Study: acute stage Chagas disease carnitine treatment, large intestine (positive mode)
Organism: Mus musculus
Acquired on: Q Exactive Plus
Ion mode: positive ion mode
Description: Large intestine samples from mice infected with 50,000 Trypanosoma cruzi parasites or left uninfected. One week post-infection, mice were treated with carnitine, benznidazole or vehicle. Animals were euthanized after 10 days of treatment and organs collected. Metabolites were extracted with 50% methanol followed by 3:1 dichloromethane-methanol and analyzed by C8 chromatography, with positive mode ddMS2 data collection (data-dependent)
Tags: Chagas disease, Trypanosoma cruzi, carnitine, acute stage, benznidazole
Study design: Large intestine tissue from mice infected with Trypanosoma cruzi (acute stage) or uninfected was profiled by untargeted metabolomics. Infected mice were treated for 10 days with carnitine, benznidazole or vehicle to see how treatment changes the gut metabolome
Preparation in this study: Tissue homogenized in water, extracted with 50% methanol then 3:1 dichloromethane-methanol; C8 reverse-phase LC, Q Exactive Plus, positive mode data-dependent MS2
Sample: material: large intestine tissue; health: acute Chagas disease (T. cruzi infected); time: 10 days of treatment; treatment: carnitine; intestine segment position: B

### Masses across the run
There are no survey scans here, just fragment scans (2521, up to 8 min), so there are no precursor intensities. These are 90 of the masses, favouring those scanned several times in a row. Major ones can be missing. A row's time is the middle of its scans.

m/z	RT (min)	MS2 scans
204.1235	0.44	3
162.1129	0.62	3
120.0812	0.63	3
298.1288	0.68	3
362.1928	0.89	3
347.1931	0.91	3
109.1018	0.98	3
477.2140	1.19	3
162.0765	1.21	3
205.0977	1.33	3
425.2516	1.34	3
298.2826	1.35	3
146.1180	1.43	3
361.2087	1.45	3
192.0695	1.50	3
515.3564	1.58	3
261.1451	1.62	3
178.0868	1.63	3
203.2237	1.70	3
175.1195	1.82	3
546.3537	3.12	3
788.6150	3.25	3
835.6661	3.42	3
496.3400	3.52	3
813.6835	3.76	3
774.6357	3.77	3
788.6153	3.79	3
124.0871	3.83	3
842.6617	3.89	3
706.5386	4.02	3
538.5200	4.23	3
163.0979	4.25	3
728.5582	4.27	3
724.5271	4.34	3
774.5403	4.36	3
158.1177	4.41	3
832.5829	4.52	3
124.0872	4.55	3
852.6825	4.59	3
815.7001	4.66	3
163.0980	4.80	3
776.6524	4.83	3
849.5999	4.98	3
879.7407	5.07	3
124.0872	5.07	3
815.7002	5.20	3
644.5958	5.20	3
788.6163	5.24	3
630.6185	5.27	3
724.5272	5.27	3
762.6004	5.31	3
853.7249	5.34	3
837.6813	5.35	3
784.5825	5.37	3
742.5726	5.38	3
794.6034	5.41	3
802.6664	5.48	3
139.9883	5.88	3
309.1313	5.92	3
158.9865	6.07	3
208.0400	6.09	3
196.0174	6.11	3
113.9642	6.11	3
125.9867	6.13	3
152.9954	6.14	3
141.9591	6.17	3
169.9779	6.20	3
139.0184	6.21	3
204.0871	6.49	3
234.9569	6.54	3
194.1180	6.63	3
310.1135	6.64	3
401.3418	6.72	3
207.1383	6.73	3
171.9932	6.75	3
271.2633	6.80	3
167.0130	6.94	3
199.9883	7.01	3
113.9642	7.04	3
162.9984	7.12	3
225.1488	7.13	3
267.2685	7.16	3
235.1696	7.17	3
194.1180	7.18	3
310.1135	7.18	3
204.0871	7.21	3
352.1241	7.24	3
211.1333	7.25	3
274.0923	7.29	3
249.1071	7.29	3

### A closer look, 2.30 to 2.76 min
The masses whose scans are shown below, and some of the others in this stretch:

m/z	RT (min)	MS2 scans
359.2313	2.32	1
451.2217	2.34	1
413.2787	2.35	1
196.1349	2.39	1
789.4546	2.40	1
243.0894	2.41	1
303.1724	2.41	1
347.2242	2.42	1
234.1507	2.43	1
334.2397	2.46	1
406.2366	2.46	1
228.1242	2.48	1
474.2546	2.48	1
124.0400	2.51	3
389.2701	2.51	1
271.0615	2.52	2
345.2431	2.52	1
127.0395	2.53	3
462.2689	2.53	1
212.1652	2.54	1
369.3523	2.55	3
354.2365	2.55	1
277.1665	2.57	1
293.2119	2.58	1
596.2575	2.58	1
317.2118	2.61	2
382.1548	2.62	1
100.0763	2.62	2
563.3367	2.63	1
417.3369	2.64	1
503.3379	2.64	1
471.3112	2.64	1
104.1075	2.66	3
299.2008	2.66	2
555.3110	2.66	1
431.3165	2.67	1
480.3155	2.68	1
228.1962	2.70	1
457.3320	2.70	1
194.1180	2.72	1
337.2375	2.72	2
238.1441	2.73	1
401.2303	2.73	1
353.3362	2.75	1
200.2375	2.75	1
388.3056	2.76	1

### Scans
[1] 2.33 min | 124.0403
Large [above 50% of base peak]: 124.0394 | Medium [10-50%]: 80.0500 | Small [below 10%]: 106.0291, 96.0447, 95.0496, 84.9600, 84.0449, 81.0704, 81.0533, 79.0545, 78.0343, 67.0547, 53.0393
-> Tentatively nicotinic acid, O=C(O)c1cccnc1 or a related isomer (C6H5NO2, [M+H]+). Likely class: Pyridines and derivatives.
Annotated peaks: 78.0343 C5H4N+ (loss of CH2O2) | 80.0500 C5H6N+ (loss of CO2) | 96.0447 C5H6NO+ (loss of CO) | 106.0291 C6H4NO+ (loss of H2O) | 124.0394 precursor
Candidates for C6H5NO2 [M+H]+, with the chance of each: nicotinic acid, O=C(O)c1cccnc1 45% | something else 55%

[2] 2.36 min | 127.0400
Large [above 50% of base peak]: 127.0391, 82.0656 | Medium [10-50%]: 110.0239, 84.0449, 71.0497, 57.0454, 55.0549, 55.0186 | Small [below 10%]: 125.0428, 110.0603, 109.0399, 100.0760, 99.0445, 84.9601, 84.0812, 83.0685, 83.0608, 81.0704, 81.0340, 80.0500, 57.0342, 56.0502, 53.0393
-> Best ion formula, uncertain: C6H7O3+.

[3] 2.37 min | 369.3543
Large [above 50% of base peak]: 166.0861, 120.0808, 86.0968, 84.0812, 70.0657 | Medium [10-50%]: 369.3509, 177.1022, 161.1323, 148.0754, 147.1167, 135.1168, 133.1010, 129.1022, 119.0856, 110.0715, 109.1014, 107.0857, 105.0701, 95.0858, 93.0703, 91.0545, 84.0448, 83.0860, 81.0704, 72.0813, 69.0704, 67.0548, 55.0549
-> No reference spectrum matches. Formula: undetermined. By mass alone: 161.1323 C12H17+, 147.1167 C11H15+, 135.1168 C10H15+, 133.1010 C10H13+, 120.0808 C8H10N+, 119.0856 C9H11+, 110.0715 C5H8N3+, 109.1014 C8H13+, 107.0857 C8H11+, 105.0701 C8H9+, 95.0858 C7H11+, 93.0703 C7H9+, 91.0545 C7H7+, 86.0968 C5H12N+, 84.0812 C5H10N+, 84.0448 C4H6NO+, 83.0860 C6H11+, 81.0704 C6H9+, 72.0813 C4H10N+, 70.0657 C4H8N+, 69.0704 C5H9+, 67.0548 C5H7+, 55.0549 C4H7+. Commonly read as 120.0808 (phenylalanine immonium), 110.0715 (histidine immonium), 91.0545 (benzyl or tropylium), though other structures fit.

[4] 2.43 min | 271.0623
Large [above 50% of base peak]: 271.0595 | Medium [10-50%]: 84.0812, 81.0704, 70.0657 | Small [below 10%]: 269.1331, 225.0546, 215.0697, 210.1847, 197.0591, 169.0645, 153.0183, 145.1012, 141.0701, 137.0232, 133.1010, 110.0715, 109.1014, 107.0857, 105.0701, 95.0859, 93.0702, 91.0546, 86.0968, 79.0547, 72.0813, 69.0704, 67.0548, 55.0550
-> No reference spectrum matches. Candidate ion formulas, none certain: C15H12ClN2O+ 0.26. By mass alone: 145.1012 C11H13+, 141.0701 C11H9+, 133.1010 C10H13+, 109.1014 C8H13+, 107.0857 C8H11+, 105.0701 C8H9+, 95.0859 C7H11+, 93.0702 C7H9+, 91.0546 C7H7+, 81.0704 C6H9+, 79.0547 C6H7+, 70.0657 C4H8N+, 69.0704 C5H9+, 67.0548 C5H7+, 55.0550 C4H7+. Commonly read as 91.0546 (benzyl or tropylium), 70.0657 (proline immonium), though other structures fit.

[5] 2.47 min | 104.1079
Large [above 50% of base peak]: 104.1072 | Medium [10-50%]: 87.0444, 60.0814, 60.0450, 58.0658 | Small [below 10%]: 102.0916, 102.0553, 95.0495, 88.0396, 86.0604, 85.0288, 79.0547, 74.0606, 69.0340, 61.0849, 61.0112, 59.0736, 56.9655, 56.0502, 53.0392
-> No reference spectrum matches. Formula: undetermined. Neutral losses: C2H6O to 58.0658. By mass alone: 102.0916 C5H12NO+, 60.0814 C3H10N+, 60.0450 C2H6NO+, 58.0658 C3H8N+.

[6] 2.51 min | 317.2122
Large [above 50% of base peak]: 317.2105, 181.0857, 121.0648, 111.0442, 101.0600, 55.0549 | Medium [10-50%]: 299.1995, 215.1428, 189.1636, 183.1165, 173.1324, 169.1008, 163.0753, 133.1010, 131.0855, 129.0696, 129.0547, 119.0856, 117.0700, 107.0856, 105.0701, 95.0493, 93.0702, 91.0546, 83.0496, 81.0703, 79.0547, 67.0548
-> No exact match. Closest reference: a known compound, CCC=CCC(O)C=CC1C(O)CC2OC(=CCCCC(=O)O)CC21 ([M+H]+ 351.2166), shifted by -34.0055 (-H2O2). Likely C20H28O3, observed as [M+H]+. The link is tentative.
Annotated peaks: 55.0549 C4H7+ | 67.0548 C5H7+ | 79.0547 C6H7+ | 81.0703 C6H9+ | 83.0496 C5H7O+ | 91.0546 C7H7+ | 93.0702 C7H9+ | 95.0493 C6H7O+ | 101.0600 C5H9O2+ | 105.0701 C8H9+ | 107.0856 C8H11+ | 111.0442 C6H7O2+ | 117.0700 C9H9+ | 119.0856 C9H11+ | 121.0648 C8H9O+ | 129.0547 C6H9O3+ | 129.0696 C10H9+ | 131.0855 C10H11+ | 163.0753 C10H11O2+ | 169.1008 C13H13+ | 181.0857 C10H13O3+ | 317.2105 precursor

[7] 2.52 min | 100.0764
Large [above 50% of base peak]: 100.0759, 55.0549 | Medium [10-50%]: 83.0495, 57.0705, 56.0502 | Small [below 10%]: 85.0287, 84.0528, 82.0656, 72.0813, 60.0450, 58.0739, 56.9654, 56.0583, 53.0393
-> Ion formula C5H10NO+; adduct and structure open.
Annotated peaks: 55.0549 C4H7+ (loss of CH3NO) | 56.0502 C3H6N+ (loss of C2H4O) | 57.0705 C4H9+ (loss of HNCO) | 60.0450 C2H6NO+ (loss of C3H4) | 72.0813 C4H10N+ (loss of CO) | 82.0656 C5H8N+ (loss of H2O) | 83.0495 C5H7O+ (loss of NH3) | 100.0759 precursor

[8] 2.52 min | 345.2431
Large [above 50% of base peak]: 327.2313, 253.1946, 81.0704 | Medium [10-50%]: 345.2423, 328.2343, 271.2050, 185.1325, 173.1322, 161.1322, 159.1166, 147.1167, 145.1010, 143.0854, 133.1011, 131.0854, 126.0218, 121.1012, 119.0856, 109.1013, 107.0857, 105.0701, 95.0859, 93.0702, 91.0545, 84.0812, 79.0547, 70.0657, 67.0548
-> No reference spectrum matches. Formula: undetermined. By mass alone: 173.1322 C13H17+, 161.1322 C12H17+, 159.1166 C12H15+, 147.1167 C11H15+, 145.1010 C11H13+, 143.0854 C11H11+, 133.1011 C10H13+, 131.0854 C10H11+, 121.1012 C9H13+, 119.0856 C9H11+, 109.1013 C8H13+, 107.0857 C8H11+, 105.0701 C8H9+, 95.0859 C7H11+, 93.0702 C7H9+, 91.0545 C7H7+, 84.0812 C5H10N+, 81.0704 C6H9+, 79.0547 C6H7+, 70.0657 C4H8N+, 67.0548 C5H7+. Commonly read as 91.0545 (benzyl or tropylium), 84.0812 (lysine or pipecolate immonium), 70.0657 (proline immonium), though other structures fit.

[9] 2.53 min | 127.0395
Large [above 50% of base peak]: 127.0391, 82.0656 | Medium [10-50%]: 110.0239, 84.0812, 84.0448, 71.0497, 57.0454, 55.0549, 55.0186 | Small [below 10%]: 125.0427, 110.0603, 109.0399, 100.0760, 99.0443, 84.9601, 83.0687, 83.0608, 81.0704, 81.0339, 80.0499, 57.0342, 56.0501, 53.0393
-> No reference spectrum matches. Formula: undetermined. By mass alone: 71.0497 C4H7O+, 57.0454 C2H5N2+, 57.0342 C3H5O+, 55.0549 C4H7+, 55.0186 C3H3O+, 53.0393 C4H5+.

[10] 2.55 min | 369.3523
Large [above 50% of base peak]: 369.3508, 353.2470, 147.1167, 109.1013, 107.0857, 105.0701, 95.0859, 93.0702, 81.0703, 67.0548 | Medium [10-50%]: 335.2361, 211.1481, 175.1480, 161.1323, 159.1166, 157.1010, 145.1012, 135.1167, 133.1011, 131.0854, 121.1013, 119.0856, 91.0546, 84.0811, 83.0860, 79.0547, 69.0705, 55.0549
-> Formula only (level 4): ion C27H45+; adduct uncertain.
Annotated peaks: 55.0549 C4H7+ | 67.0548 C5H7+ | 69.0705 C5H9+ | 79.0547 C6H7+ | 81.0703 C6H9+ | 83.0860 C6H11+ | 91.0546 C7H7+ | 93.0702 C7H9+ | 95.0859 C7H11+ | 105.0701 C8H9+ | 107.0857 C8H11+ | 109.1013 C8H13+ | 119.0856 C9H11+ | 121.1013 C9H13+ | 131.0854 C10H11+ | 133.1011 C10H13+ | 135.1167 C10H15+ | 145.1012 C11H13+ | 147.1167 C11H15+ | 157.1010 C12H13+ | 159.1166 C12H15+ | 161.1323 C12H17+ | 175.1480 C13H19+ | 369.3508 precursor

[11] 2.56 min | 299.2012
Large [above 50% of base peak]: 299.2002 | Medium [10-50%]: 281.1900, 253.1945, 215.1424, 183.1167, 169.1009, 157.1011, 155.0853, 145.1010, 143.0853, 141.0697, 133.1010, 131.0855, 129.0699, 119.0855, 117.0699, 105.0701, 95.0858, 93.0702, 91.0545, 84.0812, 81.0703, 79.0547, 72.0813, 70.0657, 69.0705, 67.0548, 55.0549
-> Comes out with scan 6, and the two masses fit one molecule, C20H28O3, as [M+H]+ there and [M+H-H2O]+ here. From this scan alone: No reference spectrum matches. Formula: undetermined. Neutral losses: H2O to 281.1900. By mass alone: 169.1009 C13H13+, 157.1011 C12H13+, 155.0853 C12H11+, 145.1010 C11H13+, 143.0853 C11H11+, 141.0697 C11H9+, 133.1010 C10H13+, 131.0855 C10H11+, 129.0699 C10H9+, 119.0855 C9H11+, 117.0699 C9H9+, 105.0701 C8H9+, 95.0858 C7H11+, 93.0702 C7H9+, 91.0545 C7H7+, 84.0812 C5H10N+, 81.0703 C6H9+, 79.0547 C6H7+, 72.0813 C4H10N+, 70.0657 C4H8N+, 69.0705 C5H9+, 67.0548 C5H7+, 55.0549 C4H7+. Commonly read as 91.0545 (benzyl or tropylium), 84.0812 (lysine or pipecolate immonium), 70.0657 (proline immonium), though other structures fit.

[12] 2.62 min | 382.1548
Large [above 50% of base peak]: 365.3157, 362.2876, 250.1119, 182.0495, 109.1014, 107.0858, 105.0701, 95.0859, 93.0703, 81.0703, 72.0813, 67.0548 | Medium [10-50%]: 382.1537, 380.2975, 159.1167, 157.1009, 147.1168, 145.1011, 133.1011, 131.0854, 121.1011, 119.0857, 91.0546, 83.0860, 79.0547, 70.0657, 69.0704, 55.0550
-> [M+H]+ of C16H23N5O4S, probably CSc1nc(NCC=C(C)C)c2ncn(C3OC(CO)C(O)C3O)c2n1. Likely class: Purine nucleosides. This scan alone may not settle the call.
Annotated peaks: 55.0550 C4H7+ | 67.0548 C5H7+ | 69.0704 C5H9+ | 70.0657 C4H8N+ | 72.0813 C4H10N+ | 79.0547 C6H7+ | 81.0703 C6H9+ | 83.0860 C6H11+ | 91.0546 C7H7+ | 93.0703 C7H9+ | 95.0859 C7H11+ | 105.0701 C8H9+ | 107.0858 C8H11+ | 109.1014 C8H13+ | 119.0857 C9H11+ | 121.1011 C9H13+ | 131.0854 C10H11+ | 133.1011 C10H13+ | 145.1011 C11H13+ | 147.1168 C11H15+ | 157.1009 C12H13+ | 159.1167 C12H15+ | 382.1537 precursor
Candidates for C16H23N5O4S [M+H]+, with the chance of each: CSc1nc(NCC=C(C)C)c2ncn(C3OC(CO)C(O)C3O)c2n1 70% | something else 30%

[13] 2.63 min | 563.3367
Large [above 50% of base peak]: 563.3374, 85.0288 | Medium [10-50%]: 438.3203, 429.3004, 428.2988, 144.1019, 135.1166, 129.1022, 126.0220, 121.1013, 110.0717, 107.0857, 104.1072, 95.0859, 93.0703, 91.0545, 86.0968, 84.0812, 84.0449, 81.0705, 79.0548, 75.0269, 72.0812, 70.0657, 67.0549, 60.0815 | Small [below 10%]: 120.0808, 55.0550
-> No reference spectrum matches. Formula: undetermined. By mass alone: 135.1166 C10H15+, 121.1013 C9H13+, 120.0808 C8H10N+, 107.0857 C8H11+, 104.1072 C5H14NO+, 95.0859 C7H11+, 93.0703 C7H9+, 91.0545 C7H7+, 86.0968 C5H12N+, 85.0288 C4H5O2+, 84.0812 C5H10N+, 84.0449 C4H6NO+, 81.0705 C6H9+, 79.0548 C6H7+, 72.0812 C4H10N+, 70.0657 C4H8N+, 67.0549 C5H7+, 60.0815 C3H10N+, 55.0550 C4H7+. Commonly read as 104.1072 (choline), 85.0288 (the acylcarnitine marker), 84.0812 (lysine or pipecolate immonium), though other structures fit.

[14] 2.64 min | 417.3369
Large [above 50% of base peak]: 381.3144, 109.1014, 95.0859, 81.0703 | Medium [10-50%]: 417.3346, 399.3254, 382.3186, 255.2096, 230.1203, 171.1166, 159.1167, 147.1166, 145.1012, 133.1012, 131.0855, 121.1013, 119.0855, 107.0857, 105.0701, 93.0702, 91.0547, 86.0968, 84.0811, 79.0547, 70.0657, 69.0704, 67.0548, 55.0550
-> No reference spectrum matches. Formula: undetermined. Neutral losses: H2O to 399.3254. By mass alone: 171.1166 C13H15+, 159.1167 C12H15+, 147.1166 C11H15+, 145.1012 C11H13+, 133.1012 C10H13+, 131.0855 C10H11+, 121.1013 C9H13+, 119.0855 C9H11+, 109.1014 C8H13+, 107.0857 C8H11+, 105.0701 C8H9+, 95.0859 C7H11+, 93.0702 C7H9+, 91.0547 C7H7+, 86.0968 C5H12N+, 84.0811 C5H10N+, 81.0703 C6H9+, 79.0547 C6H7+, 70.0657 C4H8N+, 69.0704 C5H9+, 67.0548 C5H7+, 55.0550 C4H7+. Commonly read as 91.0547 (benzyl or tropylium), 86.0968 (leucine or isoleucine immonium), 84.0811 (lysine or pipecolate immonium), though other structures fit.

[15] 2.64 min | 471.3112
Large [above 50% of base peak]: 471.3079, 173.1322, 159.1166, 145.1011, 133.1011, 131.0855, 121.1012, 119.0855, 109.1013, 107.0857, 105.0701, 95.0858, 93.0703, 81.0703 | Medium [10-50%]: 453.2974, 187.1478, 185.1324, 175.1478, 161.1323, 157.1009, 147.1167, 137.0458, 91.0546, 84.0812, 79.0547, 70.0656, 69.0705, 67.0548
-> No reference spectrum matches. Formula: undetermined. By mass alone: 173.1322 C13H17+, 161.1323 C12H17+, 159.1166 C12H15+, 157.1009 C12H13+, 147.1167 C11H15+, 145.1011 C11H13+, 133.1011 C10H13+, 131.0855 C10H11+, 121.1012 C9H13+, 119.0855 C9H11+, 109.1013 C8H13+, 107.0857 C8H11+, 105.0701 C8H9+, 95.0858 C7H11+, 93.0703 C7H9+, 91.0546 C7H7+, 84.0812 C5H10N+, 81.0703 C6H9+, 79.0547 C6H7+, 70.0656 C4H8N+, 69.0705 C5H9+, 67.0548 C5H7+. Commonly read as 91.0546 (benzyl or tropylium), 84.0812 (lysine or pipecolate immonium), 70.0656 (proline immonium), though other structures fit.

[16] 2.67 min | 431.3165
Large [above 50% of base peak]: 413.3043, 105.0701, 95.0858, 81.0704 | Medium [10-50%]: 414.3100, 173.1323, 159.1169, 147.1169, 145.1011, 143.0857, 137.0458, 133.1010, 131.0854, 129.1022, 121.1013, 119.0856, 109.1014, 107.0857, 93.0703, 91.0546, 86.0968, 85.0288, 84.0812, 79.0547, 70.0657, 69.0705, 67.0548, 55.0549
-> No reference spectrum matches. Candidate ion formulas, none certain: C22H44ClN4O2+ 0.14. By mass alone: 173.1323 C13H17+, 159.1169 C12H15+, 147.1169 C11H15+, 145.1011 C11H13+, 143.0857 C11H11+, 133.1010 C10H13+, 131.0854 C10H11+, 121.1013 C9H13+, 119.0856 C9H11+, 109.1014 C8H13+, 107.0857 C8H11+, 105.0701 C8H9+, 95.0858 C7H11+, 93.0703 C7H9+, 91.0546 C7H7+, 86.0968 C5H12N+, 85.0288 C4H5O2+, 84.0812 C5H10N+, 81.0704 C6H9+, 79.0547 C6H7+, 70.0657 C4H8N+, 69.0705 C5H9+, 67.0548 C5H7+, 55.0549 C4H7+. Commonly read as 91.0546 (benzyl or tropylium), 86.0968 (leucine or isoleucine immonium), 84.0812 (lysine or pipecolate immonium), though other structures fit.

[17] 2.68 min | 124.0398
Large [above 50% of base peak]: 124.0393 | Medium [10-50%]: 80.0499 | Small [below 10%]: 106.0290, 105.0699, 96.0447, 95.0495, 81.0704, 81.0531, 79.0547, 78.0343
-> [M+H]+ of C6H5NO2; best candidate, uncertain: nicotinic acid, O=C(O)c1cccnc1.
Annotated peaks: 78.0343 C5H4N+ (loss of CH2O2) | 80.0499 C5H6N+ (loss of CO2) | 96.0447 C5H6NO+ (loss of CO) | 106.0290 C6H4NO+ (loss of H2O) | 124.0393 precursor
Candidates for C6H5NO2 [M+H]+, with the chance of each: nicotinic acid, O=C(O)c1cccnc1 66% | something else 34%

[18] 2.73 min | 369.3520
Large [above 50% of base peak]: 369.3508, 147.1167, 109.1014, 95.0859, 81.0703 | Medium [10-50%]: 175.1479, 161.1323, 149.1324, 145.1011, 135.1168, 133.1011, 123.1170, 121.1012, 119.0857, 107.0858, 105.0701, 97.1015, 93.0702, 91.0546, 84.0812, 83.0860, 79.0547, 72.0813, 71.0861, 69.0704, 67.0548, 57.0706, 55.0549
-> Precursor ion composition C27H45+; no structure assigned.
Annotated peaks: 55.0549 C4H7+ | 57.0706 C4H9+ | 67.0548 C5H7+ | 69.0704 C5H9+ | 71.0861 C5H11+ | 79.0547 C6H7+ | 81.0703 C6H9+ | 83.0860 C6H11+ | 91.0546 C7H7+ | 93.0702 C7H9+ | 95.0859 C7H11+ | 97.1015 C7H13+ | 105.0701 C8H9+ | 107.0858 C8H11+ | 109.1014 C8H13+ | 119.0857 C9H11+ | 121.1012 C9H13+ | 123.1170 C9H15+ | 133.1011 C10H13+ | 135.1168 C10H15+ | 145.1011 C11H13+ | 147.1167 C11H15+ | 149.1324 C11H17+ | 161.1323 C12H17+ | 175.1479 C13H19+ | 369.3508 precursor

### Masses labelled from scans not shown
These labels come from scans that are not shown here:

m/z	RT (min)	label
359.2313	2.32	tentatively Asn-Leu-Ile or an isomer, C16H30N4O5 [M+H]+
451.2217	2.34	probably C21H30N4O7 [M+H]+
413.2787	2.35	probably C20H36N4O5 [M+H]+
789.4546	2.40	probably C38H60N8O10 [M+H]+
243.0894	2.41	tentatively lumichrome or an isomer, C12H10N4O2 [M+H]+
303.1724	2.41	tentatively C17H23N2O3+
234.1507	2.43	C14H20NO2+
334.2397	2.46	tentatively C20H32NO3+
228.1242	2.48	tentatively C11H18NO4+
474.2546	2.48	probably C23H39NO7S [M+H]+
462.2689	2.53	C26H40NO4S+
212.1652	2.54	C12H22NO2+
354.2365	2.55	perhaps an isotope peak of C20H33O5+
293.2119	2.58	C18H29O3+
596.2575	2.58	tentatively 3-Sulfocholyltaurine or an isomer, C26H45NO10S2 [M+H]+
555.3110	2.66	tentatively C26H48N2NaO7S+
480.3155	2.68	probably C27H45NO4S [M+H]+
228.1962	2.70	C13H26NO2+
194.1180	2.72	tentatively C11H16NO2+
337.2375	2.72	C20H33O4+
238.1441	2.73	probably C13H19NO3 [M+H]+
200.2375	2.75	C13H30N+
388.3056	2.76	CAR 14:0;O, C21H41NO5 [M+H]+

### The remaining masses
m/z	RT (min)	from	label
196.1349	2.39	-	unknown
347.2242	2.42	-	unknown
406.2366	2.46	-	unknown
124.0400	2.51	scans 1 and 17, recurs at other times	tentatively nicotinic acid or an isomer, C6H5NO2 [M+H]+ (perhaps background, or a peak's tail)
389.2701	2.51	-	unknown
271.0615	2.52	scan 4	unknown
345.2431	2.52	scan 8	unknown
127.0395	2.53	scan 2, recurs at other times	tentatively C6H7O3+ (perhaps background, or a peak's tail)
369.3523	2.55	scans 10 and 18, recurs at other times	C27H45+ (perhaps background, or a peak's tail)
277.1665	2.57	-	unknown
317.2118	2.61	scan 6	probably C20H28O3 [M+H]+
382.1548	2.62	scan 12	likely CSc1nc(NCC=C(C)C)c2ncn(C3OC(CO)C(O)C3O)c2n1, C16H23N5O4S [M+H]+
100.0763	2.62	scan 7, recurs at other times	C5H10NO+ (perhaps background, or a peak's tail)
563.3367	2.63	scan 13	unknown
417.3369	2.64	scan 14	unknown
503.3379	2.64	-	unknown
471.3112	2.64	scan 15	unknown
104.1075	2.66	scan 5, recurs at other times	unknown (perhaps background, or a peak's tail)
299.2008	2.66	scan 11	unknown
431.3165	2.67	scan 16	unknown
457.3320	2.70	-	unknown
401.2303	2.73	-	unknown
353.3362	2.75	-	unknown